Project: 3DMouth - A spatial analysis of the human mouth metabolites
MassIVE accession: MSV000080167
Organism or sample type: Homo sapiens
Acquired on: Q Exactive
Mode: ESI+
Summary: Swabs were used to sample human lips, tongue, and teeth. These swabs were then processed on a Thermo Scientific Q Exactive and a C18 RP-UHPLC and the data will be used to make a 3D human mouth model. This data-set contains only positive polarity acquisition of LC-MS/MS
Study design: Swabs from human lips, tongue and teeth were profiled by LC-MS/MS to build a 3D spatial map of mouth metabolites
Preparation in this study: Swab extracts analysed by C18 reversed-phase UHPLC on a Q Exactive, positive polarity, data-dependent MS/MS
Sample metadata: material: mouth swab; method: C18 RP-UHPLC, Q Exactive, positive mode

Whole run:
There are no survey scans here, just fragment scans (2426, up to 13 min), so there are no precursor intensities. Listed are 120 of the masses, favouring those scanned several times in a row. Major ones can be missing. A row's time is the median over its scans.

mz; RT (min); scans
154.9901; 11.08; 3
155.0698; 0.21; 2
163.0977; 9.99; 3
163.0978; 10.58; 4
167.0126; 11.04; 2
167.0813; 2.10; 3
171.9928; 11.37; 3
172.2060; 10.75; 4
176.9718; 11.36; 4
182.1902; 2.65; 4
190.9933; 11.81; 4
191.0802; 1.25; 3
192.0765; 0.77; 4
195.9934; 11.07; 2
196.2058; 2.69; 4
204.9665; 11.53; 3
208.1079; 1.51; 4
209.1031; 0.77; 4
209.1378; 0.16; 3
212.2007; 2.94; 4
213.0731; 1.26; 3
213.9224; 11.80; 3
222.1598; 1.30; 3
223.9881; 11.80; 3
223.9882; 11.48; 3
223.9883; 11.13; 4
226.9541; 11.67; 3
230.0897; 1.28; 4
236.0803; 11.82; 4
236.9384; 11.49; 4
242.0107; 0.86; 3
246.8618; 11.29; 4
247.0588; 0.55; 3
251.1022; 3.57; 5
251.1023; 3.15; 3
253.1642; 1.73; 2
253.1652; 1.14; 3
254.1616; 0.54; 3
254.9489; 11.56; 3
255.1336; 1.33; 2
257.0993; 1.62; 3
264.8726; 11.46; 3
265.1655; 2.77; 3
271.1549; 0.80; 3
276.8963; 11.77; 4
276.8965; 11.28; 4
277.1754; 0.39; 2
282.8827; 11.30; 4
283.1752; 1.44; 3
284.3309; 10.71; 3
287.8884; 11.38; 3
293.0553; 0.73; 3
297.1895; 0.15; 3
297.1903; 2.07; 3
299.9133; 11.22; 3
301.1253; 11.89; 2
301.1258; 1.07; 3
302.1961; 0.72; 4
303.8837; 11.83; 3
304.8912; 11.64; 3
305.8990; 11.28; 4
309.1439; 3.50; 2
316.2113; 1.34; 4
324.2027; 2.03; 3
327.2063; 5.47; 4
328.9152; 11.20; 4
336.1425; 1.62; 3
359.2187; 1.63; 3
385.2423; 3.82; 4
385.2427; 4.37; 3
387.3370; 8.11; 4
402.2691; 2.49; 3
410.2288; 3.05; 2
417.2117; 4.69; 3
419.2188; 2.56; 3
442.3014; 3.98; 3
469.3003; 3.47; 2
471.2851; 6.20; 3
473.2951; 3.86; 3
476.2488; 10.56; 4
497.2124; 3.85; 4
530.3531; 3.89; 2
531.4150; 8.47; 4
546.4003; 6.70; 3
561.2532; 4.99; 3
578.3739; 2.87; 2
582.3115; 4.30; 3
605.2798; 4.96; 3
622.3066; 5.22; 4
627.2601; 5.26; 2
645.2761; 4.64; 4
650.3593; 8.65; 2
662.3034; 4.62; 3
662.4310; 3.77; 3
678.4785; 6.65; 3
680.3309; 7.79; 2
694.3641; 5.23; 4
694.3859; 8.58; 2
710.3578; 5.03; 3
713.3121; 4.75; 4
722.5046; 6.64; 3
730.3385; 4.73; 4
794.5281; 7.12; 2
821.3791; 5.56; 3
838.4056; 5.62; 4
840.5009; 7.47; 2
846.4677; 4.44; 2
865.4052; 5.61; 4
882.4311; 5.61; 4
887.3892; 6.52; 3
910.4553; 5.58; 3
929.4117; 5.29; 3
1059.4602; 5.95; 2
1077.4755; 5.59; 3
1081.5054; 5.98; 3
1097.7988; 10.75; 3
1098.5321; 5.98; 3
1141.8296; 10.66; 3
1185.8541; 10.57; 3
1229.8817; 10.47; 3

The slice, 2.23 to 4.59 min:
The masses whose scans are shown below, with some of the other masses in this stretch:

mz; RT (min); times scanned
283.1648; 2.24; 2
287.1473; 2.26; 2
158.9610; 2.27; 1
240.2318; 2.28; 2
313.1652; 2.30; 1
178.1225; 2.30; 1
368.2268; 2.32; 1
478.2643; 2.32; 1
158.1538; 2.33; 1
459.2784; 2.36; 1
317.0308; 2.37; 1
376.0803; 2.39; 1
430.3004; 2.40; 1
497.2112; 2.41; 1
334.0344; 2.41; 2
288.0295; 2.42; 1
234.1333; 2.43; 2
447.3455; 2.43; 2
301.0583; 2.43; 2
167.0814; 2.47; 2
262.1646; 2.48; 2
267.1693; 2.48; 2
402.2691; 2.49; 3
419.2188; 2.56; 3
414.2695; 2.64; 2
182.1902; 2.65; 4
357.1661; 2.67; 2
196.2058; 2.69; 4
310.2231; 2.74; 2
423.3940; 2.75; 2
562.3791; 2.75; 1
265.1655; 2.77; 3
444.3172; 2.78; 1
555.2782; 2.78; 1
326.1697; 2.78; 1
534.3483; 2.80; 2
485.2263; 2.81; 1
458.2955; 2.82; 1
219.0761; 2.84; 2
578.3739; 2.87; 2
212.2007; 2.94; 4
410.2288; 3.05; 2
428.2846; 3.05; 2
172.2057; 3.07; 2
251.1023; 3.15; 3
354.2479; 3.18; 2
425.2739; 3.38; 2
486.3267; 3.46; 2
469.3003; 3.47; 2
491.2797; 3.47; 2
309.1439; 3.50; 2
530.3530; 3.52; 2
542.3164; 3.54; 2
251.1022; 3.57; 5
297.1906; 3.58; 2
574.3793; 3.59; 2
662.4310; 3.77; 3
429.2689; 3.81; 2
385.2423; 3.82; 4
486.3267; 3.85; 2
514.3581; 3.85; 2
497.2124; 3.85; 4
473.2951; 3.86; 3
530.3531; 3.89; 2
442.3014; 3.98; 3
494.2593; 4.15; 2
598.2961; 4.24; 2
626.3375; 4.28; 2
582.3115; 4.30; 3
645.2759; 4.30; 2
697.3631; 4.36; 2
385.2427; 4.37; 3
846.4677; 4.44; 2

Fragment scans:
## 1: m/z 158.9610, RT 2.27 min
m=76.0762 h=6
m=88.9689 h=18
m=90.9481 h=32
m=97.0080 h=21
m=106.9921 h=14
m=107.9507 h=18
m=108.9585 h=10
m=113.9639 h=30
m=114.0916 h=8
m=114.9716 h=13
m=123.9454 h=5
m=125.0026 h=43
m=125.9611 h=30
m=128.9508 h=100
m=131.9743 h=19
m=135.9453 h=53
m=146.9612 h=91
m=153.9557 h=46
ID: Likely inorganic or metal-containing ion.

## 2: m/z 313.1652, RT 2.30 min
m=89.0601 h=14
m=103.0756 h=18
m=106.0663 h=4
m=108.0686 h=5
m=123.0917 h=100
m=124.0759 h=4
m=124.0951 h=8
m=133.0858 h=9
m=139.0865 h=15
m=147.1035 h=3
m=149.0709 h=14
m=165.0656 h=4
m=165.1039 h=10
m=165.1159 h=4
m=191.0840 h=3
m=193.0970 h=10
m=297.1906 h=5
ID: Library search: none. Ranked ion formulas (unconfirmed): C17H21N4O2+ 0.19. Fragments with one fitting formula: 89.0601 C4H9O2+.

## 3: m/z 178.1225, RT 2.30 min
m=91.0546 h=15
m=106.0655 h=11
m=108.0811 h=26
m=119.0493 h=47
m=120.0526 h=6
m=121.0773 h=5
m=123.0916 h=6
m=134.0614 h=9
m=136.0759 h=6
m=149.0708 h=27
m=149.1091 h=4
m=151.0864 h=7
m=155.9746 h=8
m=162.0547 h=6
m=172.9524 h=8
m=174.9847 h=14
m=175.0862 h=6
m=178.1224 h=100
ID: Likely formula C11H15NO ([M+H]+, ion C11H16NO+).
Peaks:
- m/z 91.0546 C7H7+ loss of C4H9NO
- m/z 106.0655 C7H8N+ loss of C4H8O
- m/z 108.0811 C7H10N+ loss of C4H6O
- m/z 119.0493 C8H7O+ loss of C3H9N
- m/z 134.0614 C8H8NO+ loss of C3H8
- m/z 136.0759 C8H10NO+ loss of C3H6
- m/z 178.1224 C11H16NO+ (precursor)

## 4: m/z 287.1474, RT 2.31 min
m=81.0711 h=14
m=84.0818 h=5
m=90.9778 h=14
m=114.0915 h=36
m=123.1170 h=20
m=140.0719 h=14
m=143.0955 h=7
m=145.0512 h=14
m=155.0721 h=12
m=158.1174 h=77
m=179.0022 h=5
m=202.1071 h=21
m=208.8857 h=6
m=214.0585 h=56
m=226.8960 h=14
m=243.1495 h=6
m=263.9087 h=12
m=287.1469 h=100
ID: Tentative composition C13H20N4NaO2+. This ion alone may not settle the call.
Peaks:
- m/z 81.0711 C6H9+
- m/z 84.0818 C5H10N+
- m/z 90.9778 C3NaO2+ loss of C10H20N4
- m/z 114.0915 C6H12NO+ loss of C7H8N3NaO
- m/z 123.1170 C9H15+ loss of C4H5N4NaO2
- m/z 140.0719 C7H10NO2+ loss of C6H10N3Na
- m/z 145.0512 C7H5N4+
- m/z 158.1174 C8H16NO2+ loss of C5H4N3Na
- m/z 214.0585 C9H9N3NaO2+ loss of C4H11N
- m/z 287.1469 C13H20N4NaO2+ (precursor)

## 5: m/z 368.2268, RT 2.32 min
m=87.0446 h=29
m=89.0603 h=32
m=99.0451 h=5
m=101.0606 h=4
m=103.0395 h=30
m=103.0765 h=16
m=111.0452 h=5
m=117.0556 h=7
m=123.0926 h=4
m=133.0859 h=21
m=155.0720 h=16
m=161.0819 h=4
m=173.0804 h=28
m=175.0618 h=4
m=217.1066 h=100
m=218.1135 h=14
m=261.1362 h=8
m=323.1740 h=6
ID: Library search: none. No confident formula. Fragments with one fitting formula: 89.0603 C4H9O2+, 87.0446 C4H7O2+.

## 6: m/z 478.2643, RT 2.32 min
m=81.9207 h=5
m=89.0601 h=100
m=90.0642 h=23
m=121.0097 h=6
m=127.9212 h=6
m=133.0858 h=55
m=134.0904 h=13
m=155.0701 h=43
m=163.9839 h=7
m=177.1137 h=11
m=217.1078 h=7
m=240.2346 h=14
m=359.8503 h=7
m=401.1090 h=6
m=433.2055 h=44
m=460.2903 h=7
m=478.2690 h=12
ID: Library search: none. Ranked ion formulas (unconfirmed): C22H40NO10+ 0.34. Losses from the precursor: C2H7N to 433.2055. Fragments with one fitting formula: 89.0601 C4H9O2+.

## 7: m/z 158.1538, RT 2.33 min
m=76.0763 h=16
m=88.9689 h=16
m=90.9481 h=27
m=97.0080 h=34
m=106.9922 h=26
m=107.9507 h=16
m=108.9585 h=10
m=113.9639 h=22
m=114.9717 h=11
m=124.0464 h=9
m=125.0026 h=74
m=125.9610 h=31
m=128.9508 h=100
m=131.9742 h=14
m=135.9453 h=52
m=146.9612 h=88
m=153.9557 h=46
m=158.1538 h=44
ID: Likely formula C9H19NO ([M+H]+, ion C9H20NO+). Much of the strong signal is not assigned to this ion.

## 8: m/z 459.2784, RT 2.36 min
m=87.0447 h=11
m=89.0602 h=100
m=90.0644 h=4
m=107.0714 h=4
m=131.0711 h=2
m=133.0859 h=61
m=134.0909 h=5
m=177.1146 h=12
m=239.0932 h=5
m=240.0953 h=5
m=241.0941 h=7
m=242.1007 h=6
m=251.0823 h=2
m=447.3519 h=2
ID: [M+H]+ of C20H42O11, probably decaethylene glycol, OCCOCCOCCOCCOCCOCCOCCOCCOCCOCCO.
Peaks:
- m/z 87.0447 C4H7O2+
- m/z 89.0602 C4H9O2+
- m/z 107.0714 C4H11O3+
- m/z 177.1146 C8H17O4+
- m/z 239.0932 C12H15O5+
- m/z 241.0941 C8H17O8+
Chance of each structure for C20H42O11 [M+H]+:
- decaethylene glycol, OCCOCCOCCOCCOCCOCCOCCOCCOCCOCCO, p=90%
- none of these, p=10%

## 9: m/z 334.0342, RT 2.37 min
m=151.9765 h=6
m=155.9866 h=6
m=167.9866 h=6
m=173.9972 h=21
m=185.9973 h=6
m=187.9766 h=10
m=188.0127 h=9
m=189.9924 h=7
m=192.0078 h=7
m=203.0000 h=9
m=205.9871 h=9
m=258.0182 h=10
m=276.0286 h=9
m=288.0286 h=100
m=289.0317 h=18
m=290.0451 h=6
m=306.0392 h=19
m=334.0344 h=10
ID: Likely iron adduct ion: FeC11H18O8+.

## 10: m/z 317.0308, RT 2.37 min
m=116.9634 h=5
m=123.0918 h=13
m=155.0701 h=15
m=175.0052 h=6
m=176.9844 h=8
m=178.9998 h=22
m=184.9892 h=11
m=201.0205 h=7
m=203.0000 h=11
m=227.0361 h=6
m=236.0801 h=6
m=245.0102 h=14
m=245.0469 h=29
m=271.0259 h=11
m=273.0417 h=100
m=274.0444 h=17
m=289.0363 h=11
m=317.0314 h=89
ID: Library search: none. Ranked ion formulas (unconfirmed): C9H15KN2O6P+ 0.13; C13H11ClN2NaO4+ 0.09. Losses from the precursor: CO to 289.0363, CO2 to 273.0417, CH2O2 to 271.0259, C5H8O4 to 184.9892.

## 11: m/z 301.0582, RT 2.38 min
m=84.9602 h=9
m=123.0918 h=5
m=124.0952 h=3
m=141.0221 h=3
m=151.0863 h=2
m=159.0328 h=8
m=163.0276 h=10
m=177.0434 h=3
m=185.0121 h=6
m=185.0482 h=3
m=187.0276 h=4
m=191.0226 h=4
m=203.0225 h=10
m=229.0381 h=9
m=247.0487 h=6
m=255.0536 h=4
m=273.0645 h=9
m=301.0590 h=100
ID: Likely metal adduct ion.

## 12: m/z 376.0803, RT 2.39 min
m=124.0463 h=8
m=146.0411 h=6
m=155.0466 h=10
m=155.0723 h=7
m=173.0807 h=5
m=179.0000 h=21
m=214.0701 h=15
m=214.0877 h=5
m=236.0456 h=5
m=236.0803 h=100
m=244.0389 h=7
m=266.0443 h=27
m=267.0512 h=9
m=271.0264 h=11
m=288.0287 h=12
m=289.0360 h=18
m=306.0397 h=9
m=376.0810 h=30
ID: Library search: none. Ranked ion formulas (unconfirmed): C13H18N3O8S+ 0.25.

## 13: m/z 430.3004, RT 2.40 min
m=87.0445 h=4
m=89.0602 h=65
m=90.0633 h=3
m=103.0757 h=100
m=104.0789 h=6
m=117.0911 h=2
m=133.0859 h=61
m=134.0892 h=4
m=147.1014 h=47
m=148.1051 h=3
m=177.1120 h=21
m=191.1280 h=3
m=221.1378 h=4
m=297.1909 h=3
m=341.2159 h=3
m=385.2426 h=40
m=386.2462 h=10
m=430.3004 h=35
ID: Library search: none. No confident formula. Losses from the precursor: C2H7N to 385.2426. Fragments with one fitting formula: 89.0602 C4H9O2+.

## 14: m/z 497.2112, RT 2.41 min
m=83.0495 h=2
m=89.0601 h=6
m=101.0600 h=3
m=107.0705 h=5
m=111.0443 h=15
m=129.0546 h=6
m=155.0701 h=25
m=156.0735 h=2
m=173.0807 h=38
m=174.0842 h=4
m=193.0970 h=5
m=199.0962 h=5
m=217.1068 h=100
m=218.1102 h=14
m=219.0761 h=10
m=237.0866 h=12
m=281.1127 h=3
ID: Likely magnesium adduct ion: MgC17H37N4O9S+. A better scan would help confirm this.

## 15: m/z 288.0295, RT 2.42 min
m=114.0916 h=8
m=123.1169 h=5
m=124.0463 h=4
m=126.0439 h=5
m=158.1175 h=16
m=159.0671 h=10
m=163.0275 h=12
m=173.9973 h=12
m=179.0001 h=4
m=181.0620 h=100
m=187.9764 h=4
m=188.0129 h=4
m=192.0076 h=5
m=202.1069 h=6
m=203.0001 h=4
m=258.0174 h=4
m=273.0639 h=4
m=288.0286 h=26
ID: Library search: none. Ranked ion formulas (unconfirmed): C11H12Cl2N3O2+ 0.18.

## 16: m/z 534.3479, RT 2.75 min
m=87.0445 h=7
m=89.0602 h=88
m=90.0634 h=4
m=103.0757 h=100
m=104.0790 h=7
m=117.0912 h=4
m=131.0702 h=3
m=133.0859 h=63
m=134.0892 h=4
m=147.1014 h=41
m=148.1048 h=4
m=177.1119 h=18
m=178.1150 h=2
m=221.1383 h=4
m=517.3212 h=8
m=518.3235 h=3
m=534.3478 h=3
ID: [M+NH4]+ of C23H48O12, probably COCCOCCOCCOCCOCCOCCOCCOCCOCCOCCOCCO.
Peaks:
- m/z 87.0445 C4H7O2+
- m/z 89.0602 C4H9O2+
- m/z 103.0757 C5H11O2+
- m/z 147.1014 C7H15O3+
- m/z 177.1119 C8H17O4+
- m/z 517.3212 C23H49O12+ loss of NH3
- m/z 534.3478 C23H52NO12+ (precursor)
Chance of each structure for C23H48O12 [M+NH4]+:
- COCCOCCOCCOCCOCCOCCOCCOCCOCCOCCOCCO, p=77%
- none of these, p=23%

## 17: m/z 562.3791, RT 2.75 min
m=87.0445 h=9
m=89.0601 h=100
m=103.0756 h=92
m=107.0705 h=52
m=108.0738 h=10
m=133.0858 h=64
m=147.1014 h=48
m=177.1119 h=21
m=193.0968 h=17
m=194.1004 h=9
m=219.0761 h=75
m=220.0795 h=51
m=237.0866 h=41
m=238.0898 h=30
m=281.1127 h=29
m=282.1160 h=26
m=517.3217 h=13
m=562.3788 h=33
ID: Tentative composition C25H56NO12+.
Peaks:
- m/z 87.0445 C4H7O2+
- m/z 89.0601 C4H9O2+
- m/z 103.0756 C5H11O2+
- m/z 107.0705 C4H11O3+
- m/z 147.1014 C7H15O3+
- m/z 177.1119 C8H17O4+
- m/z 517.3217 C23H49O12+ loss of C2H7N
- m/z 562.3788 C25H56NO12+ (precursor)

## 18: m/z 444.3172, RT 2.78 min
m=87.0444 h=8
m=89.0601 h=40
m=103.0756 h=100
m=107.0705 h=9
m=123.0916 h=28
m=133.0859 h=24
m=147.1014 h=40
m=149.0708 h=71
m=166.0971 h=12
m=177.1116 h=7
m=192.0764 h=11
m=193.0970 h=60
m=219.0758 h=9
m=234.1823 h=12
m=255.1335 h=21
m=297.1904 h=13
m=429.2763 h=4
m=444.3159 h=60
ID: Tentative composition C20H46NO9+.
Peaks:
- m/z 87.0444 C4H7O2+
- m/z 89.0601 C4H9O2+
- m/z 103.0756 C5H11O2+
- m/z 107.0705 C4H11O3+
- m/z 147.1014 C7H15O3+
- m/z 177.1116 C8H17O4+
- m/z 297.1904 C13H29O7+ loss of C7H17NO2
- m/z 444.3159 C20H46NO9+ (precursor)

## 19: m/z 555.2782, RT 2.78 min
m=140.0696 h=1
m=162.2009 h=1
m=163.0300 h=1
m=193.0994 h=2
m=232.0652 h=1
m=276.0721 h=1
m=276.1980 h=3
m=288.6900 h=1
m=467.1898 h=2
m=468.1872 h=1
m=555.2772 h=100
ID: Elutes with scan 16, and the two masses fit one molecule, C23H48O12, as [M+NH4]+ there and [M+K]+ here. The ion is then C23H48KO12+.

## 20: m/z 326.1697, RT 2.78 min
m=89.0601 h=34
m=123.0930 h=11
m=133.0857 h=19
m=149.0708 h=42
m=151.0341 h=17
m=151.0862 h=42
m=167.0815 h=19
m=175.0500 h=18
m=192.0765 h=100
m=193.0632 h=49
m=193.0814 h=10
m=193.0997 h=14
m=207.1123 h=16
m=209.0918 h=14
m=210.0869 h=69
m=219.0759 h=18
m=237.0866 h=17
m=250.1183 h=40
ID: Tentative composition C15H24N3O5+.
Peaks:
- m/z 89.0601 C4H9O2+
- m/z 123.0930 C7H11N2+
- m/z 149.0708 C8H9N2O+ loss of C7H15NO4
- m/z 151.0341 C3H7N2O5+ loss of C12H17N
- m/z 151.0862 C8H11N2O+ loss of C7H13NO4
- m/z 167.0815 C8H11N2O2+ loss of C7H13NO3
- m/z 175.0500 C9H7N2O2+
- m/z 192.0765 C9H10N3O2+ loss of C6H14O3
- m/z 193.0997 C10H13N2O2+ loss of C5H11NO3
- m/z 207.1123 C11H15N2O2+ loss of C4H9NO3
- m/z 209.0918 C10H13N2O3+ loss of C5H11NO2
- m/z 210.0869 C9H12N3O3+ loss of C6H12O2
- m/z 237.0866 C11H13N2O4+ loss of C4H11NO
- m/z 250.1183 C12H16N3O3+ loss of C3H8O2

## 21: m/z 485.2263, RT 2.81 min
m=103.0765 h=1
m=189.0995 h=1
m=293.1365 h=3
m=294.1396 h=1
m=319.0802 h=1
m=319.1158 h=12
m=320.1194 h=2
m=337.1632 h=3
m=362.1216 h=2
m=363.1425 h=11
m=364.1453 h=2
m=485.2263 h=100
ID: Likely formula C25H30N6O3 ([M+Na]+, ion C25H30N6NaO3+).
Peaks:
- m/z 103.0765 C5H11O2+
- m/z 485.2263 C25H30N6NaO3+ (precursor)

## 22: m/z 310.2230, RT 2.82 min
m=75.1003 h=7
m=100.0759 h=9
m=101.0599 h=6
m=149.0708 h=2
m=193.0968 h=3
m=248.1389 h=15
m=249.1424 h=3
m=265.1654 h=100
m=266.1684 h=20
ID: Likely formula C14H28O6 ([M+NH4]+, ion C14H32NO6+). A better scan would help confirm this.
Peaks:
- m/z 101.0599 C5H9O2+
- m/z 265.1654 C12H25O6+ loss of C2H7N
Chance of each structure for C14H28O6 [M+NH4]+:
- C=CCOCCOCCOCCOCCOCCOC, p=32%
- none of these, p=68%

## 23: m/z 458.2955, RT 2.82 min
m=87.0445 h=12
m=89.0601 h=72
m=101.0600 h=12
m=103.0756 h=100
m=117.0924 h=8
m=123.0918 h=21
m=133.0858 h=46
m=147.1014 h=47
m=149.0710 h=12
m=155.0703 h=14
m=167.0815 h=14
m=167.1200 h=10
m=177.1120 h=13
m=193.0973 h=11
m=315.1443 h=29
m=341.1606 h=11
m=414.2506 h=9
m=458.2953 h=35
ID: Likely formula C20H40O10 ([M+NH4]+, ion C20H44NO10+).
Peaks:
- m/z 87.0445 C4H7O2+
- m/z 89.0601 C4H9O2+
- m/z 101.0600 C5H9O2+
- m/z 103.0756 C5H11O2+
- m/z 117.0924 C6H13O2+
- m/z 147.1014 C7H15O3+
- m/z 177.1120 C8H17O4+
- m/z 458.2953 C20H44NO10+ (precursor)
Chance of each structure for C20H40O10 [M+NH4]+:
- CCOC(=O)CCOCCOCCOCCOCCOCCOCCOCCOC, p=5%
- COCCOCCOCCOCCOCCOCCOCCOCCOCC1CO1, p=5%
- none of these, p=90%

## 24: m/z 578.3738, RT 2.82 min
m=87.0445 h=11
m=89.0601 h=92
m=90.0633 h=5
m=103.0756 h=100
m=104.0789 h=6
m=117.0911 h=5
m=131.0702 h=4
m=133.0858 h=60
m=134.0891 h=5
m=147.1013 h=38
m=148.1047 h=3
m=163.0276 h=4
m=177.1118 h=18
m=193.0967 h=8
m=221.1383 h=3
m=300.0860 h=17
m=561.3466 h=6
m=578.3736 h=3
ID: [M+NH4]+ of C25H52O13, probably COCCOCCOCCOCCOCCOCCOCCOCCOCCOCCOCCOCCO.
Peaks:
- m/z 87.0445 C4H7O2+
- m/z 89.0601 C4H9O2+
- m/z 103.0756 C5H11O2+
- m/z 117.0911 C6H13O2+
- m/z 147.1013 C7H15O3+
- m/z 177.1118 C8H17O4+
- m/z 561.3466 C25H53O13+ loss of NH3
- m/z 578.3736 C25H56NO13+ (precursor)
Chance of each structure for C25H52O13 [M+NH4]+:
- COCCOCCOCCOCCOCCOCCOCCOCCOCCOCCOCCOCCO, p=70%
- none of these, p=30%

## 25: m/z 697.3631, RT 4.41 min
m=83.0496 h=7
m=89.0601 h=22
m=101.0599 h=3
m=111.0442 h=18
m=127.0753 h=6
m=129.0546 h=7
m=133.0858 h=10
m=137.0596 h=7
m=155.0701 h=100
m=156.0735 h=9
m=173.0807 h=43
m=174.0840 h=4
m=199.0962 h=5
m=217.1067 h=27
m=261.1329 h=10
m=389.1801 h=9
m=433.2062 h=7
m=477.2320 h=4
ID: Tentative composition C32H57O16+. This ion alone may not settle the call.
Peaks:
- m/z 83.0496 C5H7O+
- m/z 89.0601 C4H9O2+
- m/z 111.0442 C6H7O2+
- m/z 127.0753 C7H11O2+
- m/z 129.0546 C6H9O3+
- m/z 137.0596 C8H9O2+
- m/z 199.0962 C10H15O4+
- m/z 217.1067 C10H17O5+
- m/z 261.1329 C12H21O6+
- m/z 389.1801 C18H29O9+
- m/z 433.2062 C20H33O10+
- m/z 477.2320 C22H37O11+

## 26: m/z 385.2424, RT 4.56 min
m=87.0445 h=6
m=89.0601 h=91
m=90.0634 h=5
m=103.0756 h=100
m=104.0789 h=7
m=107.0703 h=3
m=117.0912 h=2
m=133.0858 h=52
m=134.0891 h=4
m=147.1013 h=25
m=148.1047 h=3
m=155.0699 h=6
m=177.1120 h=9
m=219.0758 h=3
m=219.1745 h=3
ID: Tentatively COCCOCCOCCOCCOCCOCCOCCOCCO (C17H36O9, [M+H]+). Likely class: Organooxygen compounds.
Peaks:
- m/z 87.0445 C4H7O2+
- m/z 89.0601 C4H9O2+
- m/z 103.0756 C5H11O2+
- m/z 147.1013 C7H15O3+
- m/z 177.1120 C8H17O4+
Chance of each structure for C17H36O9 [M+H]+:
- COCCOCCOCCOCCOCCOCCOCCOCCO, p=53%
- none of these, p=47%

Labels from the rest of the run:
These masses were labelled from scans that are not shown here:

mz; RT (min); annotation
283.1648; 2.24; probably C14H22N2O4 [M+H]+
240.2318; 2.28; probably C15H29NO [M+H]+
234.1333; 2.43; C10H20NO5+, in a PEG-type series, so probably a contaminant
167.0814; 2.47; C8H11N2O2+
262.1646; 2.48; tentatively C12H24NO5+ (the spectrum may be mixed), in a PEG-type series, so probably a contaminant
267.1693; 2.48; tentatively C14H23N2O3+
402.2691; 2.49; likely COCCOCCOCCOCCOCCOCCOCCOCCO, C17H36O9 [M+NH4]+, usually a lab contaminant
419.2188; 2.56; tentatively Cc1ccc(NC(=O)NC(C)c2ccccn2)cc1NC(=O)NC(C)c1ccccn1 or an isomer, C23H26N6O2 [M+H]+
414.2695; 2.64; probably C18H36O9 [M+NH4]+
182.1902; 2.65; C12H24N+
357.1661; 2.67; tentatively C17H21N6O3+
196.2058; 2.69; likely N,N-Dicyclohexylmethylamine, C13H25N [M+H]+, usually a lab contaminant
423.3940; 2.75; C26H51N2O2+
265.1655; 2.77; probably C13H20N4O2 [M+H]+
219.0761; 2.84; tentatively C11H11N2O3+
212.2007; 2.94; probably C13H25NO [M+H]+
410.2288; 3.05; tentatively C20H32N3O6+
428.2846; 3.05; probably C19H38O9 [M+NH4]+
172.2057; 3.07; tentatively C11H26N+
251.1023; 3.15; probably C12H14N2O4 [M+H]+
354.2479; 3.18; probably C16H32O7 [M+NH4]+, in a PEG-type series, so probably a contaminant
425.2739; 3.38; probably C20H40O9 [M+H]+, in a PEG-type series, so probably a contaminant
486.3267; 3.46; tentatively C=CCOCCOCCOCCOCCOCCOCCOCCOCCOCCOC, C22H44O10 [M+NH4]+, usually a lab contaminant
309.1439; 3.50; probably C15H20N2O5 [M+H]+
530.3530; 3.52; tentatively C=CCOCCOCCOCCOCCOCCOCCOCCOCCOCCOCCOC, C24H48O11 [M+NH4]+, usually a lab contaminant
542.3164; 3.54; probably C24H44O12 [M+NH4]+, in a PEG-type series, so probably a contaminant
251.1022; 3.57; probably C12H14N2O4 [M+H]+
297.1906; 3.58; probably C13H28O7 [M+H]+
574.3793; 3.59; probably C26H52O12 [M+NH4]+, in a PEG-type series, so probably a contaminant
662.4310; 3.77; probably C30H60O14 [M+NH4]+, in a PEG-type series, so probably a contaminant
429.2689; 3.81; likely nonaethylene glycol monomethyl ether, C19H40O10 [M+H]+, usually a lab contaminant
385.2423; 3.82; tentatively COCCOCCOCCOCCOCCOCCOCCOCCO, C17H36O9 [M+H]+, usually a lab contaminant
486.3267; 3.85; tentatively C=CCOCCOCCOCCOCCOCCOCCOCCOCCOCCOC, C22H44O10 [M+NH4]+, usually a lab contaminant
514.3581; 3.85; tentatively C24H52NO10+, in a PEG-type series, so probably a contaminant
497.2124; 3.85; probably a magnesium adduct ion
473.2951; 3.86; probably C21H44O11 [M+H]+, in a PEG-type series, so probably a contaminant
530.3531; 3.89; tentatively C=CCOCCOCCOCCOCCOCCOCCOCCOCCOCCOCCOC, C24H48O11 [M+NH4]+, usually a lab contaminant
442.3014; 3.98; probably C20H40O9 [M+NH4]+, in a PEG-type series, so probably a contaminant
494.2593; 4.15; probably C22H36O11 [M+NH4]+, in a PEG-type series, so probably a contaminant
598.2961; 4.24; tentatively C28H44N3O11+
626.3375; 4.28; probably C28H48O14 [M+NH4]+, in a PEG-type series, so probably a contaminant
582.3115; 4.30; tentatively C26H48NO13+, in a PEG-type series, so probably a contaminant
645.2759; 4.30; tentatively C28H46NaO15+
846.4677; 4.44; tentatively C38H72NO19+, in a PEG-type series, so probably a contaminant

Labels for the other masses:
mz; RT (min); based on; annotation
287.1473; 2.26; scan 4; tentatively C13H20N4NaO2+
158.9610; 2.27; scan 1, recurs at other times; probably an inorganic or metal-containing ion (perhaps background, or a peak's tail)
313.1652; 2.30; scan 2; unknown
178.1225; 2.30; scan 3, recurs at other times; probably C11H15NO [M+H]+ (perhaps background, or a peak's tail)
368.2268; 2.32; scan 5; unknown
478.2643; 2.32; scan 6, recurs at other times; unknown (perhaps background, or a peak's tail)
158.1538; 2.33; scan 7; probably C9H19NO [M+H]+ (the spectrum may be mixed)
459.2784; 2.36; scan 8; likely decaethylene glycol, C20H42O11 [M+H]+, usually a lab contaminant
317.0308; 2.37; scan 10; unknown
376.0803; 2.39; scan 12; unknown
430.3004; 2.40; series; probably a PEG-type polymer or detergent, in a series with steps of C2H4O
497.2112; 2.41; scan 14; probably a magnesium adduct ion
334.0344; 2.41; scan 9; probably an iron adduct ion
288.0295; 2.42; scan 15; unknown
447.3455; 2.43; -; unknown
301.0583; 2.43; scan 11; probably a metal adduct ion
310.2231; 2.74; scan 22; probably C14H28O6 [M+NH4]+
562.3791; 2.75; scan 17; tentatively C25H56NO12+, in a PEG-type series, so probably a contaminant
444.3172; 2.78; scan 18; tentatively C20H46NO9+, in a PEG-type series, so probably a contaminant
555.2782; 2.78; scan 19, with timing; probably [M+K]+ of the molecule that gives 534.3483 (likely COCCOCCOCCOCCOCCOCCOCCOCCOCCOCCOCCO), usually a lab contaminant
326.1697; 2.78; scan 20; tentatively C15H24N3O5+
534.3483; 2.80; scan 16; likely COCCOCCOCCOCCOCCOCCOCCOCCOCCOCCOCCO, C23H48O12 [M+NH4]+, usually a lab contaminant
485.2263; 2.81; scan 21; probably C25H30N6O3 [M+Na]+
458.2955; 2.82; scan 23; probably C20H40O10 [M+NH4]+
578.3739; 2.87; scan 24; likely COCCOCCOCCOCCOCCOCCOCCOCCOCCOCCOCCOCCO, C25H52O13 [M+NH4]+, usually a lab contaminant
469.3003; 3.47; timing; probably [M+H]+ of the molecule that gives 486.3267 (tentatively C=CCOCCOCCOCCOCCOCCOCCOCCOCCOCCOC), usually a lab contaminant
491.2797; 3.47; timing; probably [M+Na]+ of the molecule that gives 486.3267 (tentatively C=CCOCCOCCOCCOCCOCCOCCOCCOCCOCCOC), usually a lab contaminant
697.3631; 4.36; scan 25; tentatively C32H57O16+, in a PEG-type series, so probably a contaminant
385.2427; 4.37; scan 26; tentatively COCCOCCOCCOCCOCCOCCOCCOCCO, C17H36O9 [M+H]+, usually a lab contaminant

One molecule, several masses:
- At 2.80 min, 2 masses probably come from one molecule, likely COCCOCCOCCOCCOCCOCCOCCOCCOCCOCCOCCO (C23H48O12), usually a lab contaminant: 534.3483 [M+NH4]+ and 555.2782 [M+K]+.
- At 3.46 min, 3 masses probably come from one molecule, tentatively C=CCOCCOCCOCCOCCOCCOCCOCCOCCOCCOC (C22H44O10), usually a lab contaminant: 486.3267 [M+NH4]+, 469.3003 [M+H]+ and 491.2797 [M+Na]+.